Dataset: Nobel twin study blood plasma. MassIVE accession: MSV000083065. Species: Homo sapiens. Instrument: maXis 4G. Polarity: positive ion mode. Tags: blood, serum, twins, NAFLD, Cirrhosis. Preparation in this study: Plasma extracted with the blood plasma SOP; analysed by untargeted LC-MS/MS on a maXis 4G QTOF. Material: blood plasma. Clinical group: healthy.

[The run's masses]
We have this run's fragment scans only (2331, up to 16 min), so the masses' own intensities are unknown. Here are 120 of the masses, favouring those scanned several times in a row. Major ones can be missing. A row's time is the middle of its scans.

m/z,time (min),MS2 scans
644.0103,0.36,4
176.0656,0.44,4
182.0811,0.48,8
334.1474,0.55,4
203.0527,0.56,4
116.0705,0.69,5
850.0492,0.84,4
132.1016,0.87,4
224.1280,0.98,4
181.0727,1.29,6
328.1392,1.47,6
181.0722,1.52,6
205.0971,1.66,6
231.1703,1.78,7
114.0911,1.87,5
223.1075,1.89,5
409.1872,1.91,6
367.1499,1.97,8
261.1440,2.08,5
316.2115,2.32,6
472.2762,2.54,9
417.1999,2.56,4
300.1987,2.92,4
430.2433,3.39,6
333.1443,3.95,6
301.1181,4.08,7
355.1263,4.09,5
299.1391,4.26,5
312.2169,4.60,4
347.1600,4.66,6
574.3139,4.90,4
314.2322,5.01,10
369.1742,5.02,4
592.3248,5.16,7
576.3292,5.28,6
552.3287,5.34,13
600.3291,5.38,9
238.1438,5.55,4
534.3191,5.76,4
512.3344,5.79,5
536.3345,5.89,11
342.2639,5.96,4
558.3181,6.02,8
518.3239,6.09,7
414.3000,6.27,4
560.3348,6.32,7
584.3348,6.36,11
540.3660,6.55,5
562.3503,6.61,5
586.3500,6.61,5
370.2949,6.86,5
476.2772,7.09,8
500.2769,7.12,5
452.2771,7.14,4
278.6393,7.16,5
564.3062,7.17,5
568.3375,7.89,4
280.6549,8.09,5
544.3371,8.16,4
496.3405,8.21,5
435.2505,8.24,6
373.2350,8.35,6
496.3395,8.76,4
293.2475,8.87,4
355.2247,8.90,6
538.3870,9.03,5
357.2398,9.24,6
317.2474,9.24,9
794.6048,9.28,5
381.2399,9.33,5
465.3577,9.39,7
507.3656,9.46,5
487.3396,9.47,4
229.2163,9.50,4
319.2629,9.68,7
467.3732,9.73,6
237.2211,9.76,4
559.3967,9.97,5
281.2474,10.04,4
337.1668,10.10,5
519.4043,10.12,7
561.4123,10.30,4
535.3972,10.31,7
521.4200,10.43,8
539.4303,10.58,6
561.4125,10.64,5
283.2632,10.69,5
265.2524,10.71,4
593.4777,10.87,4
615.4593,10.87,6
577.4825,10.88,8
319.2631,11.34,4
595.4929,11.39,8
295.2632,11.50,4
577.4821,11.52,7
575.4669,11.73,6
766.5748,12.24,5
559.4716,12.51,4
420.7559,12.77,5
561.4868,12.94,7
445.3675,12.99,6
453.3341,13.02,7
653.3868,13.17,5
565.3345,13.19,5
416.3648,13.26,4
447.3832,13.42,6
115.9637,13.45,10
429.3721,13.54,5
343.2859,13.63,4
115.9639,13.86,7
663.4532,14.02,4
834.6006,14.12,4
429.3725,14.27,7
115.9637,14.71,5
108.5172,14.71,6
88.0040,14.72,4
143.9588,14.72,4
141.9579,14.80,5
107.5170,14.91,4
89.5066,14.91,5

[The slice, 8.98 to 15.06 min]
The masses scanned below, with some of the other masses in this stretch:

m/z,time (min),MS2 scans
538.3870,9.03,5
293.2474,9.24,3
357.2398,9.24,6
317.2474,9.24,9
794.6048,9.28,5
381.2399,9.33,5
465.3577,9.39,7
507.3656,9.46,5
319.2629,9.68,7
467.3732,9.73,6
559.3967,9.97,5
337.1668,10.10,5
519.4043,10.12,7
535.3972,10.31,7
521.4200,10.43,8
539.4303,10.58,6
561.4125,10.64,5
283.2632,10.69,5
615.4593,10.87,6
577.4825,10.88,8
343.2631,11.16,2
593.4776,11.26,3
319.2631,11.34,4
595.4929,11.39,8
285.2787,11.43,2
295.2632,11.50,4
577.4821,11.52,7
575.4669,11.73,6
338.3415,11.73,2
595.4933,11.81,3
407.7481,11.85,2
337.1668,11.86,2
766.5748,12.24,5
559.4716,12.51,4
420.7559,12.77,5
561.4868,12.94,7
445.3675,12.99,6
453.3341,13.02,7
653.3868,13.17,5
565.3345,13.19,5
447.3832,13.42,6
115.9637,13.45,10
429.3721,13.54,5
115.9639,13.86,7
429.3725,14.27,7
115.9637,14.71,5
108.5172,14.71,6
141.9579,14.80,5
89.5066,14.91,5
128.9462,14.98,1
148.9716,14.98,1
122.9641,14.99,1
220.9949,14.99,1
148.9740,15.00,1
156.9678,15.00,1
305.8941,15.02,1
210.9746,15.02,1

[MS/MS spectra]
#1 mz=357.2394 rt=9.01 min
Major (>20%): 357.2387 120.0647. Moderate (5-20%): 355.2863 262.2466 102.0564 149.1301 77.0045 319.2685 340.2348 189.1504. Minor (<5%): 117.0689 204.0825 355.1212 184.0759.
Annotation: Ion formula probably C21H32F3O+. A better scan would help confirm this.

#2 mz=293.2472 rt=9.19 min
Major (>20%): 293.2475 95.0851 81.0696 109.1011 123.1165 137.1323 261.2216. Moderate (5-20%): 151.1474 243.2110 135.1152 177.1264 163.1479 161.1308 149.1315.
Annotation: A weak lead: FA 18:3 methyl ester, C19H32O2, [M+H]+.
Peaks:
  81.0696 C6H9+
  95.0851 C7H11+
  109.1011 C8H13+
  123.1165 C9H15+
  137.1323 C10H17+
  149.1315 C11H17+
  151.1474 C11H19+
  163.1479 C12H19+
  177.1264 C12H17O+
  243.2110 C18H27+
  261.2216 C18H29O+
  293.2475 C19H33O2+ precursor

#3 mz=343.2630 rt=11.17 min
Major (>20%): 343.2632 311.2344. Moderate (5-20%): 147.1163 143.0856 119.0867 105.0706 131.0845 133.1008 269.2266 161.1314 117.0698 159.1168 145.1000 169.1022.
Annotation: Composition C23H35O2+; not identified further.
Peaks:
  105.0706 C8H9+
  117.0698 C9H9+
  131.0845 C10H11+
  133.1008 C10H13+
  143.0856 C11H11+
  145.1000 C11H13+
  147.1163 C11H15+
  159.1168 C12H15+
  161.1314 C12H17+
  269.2266 C20H29+
  343.2632 C23H35O2+ precursor

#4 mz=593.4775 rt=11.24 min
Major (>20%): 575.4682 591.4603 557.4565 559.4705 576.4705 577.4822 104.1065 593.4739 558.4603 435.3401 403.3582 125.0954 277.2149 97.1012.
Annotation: Ion C36H65O6+, likely [M+H]+ of C36H64O6; structure open.

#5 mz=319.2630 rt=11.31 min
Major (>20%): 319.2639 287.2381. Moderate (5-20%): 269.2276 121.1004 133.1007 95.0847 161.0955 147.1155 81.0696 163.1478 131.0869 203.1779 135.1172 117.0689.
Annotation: A weak lead: FA 20:4 methyl ester, C21H34O2, [M+H]+.
Peaks:
  81.0696 C6H9+
  95.0847 C7H11+
  117.0689 C9H9+
  121.1004 C9H13+
  133.1007 C10H13+
  135.1172 C10H15+
  161.0955 C11H13O+
  163.1478 C12H19+
  319.2639 C21H35O2+ precursor

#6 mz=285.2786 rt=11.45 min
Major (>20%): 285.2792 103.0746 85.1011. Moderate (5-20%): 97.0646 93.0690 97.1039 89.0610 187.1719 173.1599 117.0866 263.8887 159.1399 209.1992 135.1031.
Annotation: Composition C18H37O2+; not identified further.

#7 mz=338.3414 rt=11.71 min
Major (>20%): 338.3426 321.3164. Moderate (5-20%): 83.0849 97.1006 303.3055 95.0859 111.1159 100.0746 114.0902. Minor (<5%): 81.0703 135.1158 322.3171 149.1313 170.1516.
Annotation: Composition C22H44NO+; not identified further. Likely class: Fatty Acyls.
Peaks:
  81.0703 C6H9+
  83.0849 C6H11+
  95.0859 C7H11+
  97.1006 C7H13+
  100.0746 C5H10NO+
  111.1159 C8H15+
  114.0902 C6H12NO+
  135.1158 C10H15+
  149.1313 C11H17+
  338.3426 C22H44NO+ precursor

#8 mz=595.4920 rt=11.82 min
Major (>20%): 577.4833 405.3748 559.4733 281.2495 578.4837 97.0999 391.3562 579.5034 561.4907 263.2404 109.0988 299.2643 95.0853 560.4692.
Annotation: Composition C36H67O6+; not identified further. A better scan would help confirm this.

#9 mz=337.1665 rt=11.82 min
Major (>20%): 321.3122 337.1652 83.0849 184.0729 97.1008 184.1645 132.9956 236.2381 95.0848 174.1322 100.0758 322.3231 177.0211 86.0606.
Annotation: Small ions: 100.0758 C5H10NO+, 97.1008 C7H13+, 83.0849 C6H11+. No formula scored well. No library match.

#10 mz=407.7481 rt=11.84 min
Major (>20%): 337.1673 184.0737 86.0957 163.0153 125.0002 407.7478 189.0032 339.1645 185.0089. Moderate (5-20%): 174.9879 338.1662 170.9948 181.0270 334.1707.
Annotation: No formula scored well. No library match.

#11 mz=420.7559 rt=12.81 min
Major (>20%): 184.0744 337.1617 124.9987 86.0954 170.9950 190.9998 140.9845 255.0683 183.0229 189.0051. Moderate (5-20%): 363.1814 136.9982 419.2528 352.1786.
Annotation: No formula scored well. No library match.

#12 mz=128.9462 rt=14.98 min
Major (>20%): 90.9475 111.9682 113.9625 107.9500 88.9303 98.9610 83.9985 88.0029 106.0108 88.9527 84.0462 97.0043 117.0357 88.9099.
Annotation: Reads as inorganic or metal-containing ion.

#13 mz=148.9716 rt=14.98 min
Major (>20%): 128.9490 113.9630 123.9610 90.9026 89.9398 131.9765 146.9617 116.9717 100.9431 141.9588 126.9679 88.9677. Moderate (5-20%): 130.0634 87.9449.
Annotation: Reads as inorganic or metal-containing ion.

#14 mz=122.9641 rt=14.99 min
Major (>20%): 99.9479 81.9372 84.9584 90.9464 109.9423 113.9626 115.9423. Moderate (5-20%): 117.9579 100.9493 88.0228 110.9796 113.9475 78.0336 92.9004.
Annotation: Reads as inorganic or metal-containing ion.

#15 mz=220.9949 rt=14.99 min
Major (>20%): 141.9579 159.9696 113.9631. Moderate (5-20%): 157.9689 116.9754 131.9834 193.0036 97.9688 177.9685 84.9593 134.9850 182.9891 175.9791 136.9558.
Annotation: Reads as inorganic or metal-containing ion.

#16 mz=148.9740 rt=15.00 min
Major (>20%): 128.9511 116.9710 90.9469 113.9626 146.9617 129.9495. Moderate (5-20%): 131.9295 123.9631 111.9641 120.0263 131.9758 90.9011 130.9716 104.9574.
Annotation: Reads as inorganic or metal-containing ion.

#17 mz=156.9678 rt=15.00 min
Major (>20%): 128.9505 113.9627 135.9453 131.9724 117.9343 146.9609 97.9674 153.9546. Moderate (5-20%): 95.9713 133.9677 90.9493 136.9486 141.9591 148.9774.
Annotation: Reads as inorganic or metal-containing ion.

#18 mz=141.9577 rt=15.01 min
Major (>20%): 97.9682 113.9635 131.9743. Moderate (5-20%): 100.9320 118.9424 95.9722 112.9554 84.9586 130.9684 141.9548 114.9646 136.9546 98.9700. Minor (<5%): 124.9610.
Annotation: Reads as inorganic or metal-containing ion.

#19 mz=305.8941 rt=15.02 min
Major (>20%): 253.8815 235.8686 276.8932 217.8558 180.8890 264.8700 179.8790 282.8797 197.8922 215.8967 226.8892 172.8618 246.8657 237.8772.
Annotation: Reads as inorganic or metal-containing ion.

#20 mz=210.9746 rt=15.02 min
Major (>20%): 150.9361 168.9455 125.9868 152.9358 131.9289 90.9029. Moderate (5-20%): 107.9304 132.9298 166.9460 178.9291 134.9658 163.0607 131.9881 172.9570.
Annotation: Reads as inorganic or metal-containing ion.

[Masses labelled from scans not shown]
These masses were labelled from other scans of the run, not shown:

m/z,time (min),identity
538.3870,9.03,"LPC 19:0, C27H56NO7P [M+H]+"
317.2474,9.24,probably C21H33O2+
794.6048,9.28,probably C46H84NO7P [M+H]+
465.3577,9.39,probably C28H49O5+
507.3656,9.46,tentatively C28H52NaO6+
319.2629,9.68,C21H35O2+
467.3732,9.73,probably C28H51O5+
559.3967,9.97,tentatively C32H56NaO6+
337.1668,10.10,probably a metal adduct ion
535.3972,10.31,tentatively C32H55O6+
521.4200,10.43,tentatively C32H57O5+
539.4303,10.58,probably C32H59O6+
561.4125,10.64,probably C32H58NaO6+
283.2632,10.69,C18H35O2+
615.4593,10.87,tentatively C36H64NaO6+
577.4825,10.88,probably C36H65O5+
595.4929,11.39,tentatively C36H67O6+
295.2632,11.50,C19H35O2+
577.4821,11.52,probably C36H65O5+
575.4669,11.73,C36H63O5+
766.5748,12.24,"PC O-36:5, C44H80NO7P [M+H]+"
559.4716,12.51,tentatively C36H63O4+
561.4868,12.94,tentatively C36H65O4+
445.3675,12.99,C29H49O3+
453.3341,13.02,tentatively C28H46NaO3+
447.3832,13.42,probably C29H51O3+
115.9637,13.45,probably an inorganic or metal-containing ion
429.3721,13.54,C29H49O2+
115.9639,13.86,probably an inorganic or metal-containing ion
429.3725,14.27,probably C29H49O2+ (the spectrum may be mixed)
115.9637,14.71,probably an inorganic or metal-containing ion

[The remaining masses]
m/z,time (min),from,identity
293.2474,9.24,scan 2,"tentatively FA 18:3 methyl ester, C19H32O2 [M+H]+"
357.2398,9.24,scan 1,tentatively C21H32F3O+
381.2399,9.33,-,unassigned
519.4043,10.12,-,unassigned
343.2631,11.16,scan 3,C23H35O2+
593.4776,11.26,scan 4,probably C36H64O6 [M+H]+
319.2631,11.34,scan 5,"tentatively FA 20:4 methyl ester, C21H34O2 [M+H]+"
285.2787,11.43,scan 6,probably C18H37O2+
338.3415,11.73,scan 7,C22H44NO+
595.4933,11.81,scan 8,probably C36H67O6+
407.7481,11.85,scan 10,unassigned
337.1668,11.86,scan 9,unassigned
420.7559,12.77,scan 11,unassigned
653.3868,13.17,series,"probably a PEG-type polymer or detergent, one of a series 44.026 Da apart in neutral mass"
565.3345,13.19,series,"probably a PEG-type polymer or detergent, one of a series 44.026 Da apart in neutral mass"
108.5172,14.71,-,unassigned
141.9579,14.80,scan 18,probably an inorganic or metal-containing ion
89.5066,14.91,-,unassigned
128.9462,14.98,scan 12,probably an inorganic or metal-containing ion
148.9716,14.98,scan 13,probably an inorganic or metal-containing ion
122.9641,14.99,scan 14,probably an inorganic or metal-containing ion
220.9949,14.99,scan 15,probably an inorganic or metal-containing ion
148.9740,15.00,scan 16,probably an inorganic or metal-containing ion
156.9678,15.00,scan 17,probably an inorganic or metal-containing ion
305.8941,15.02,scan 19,probably an inorganic or metal-containing ion
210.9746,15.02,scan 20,probably an inorganic or metal-containing ion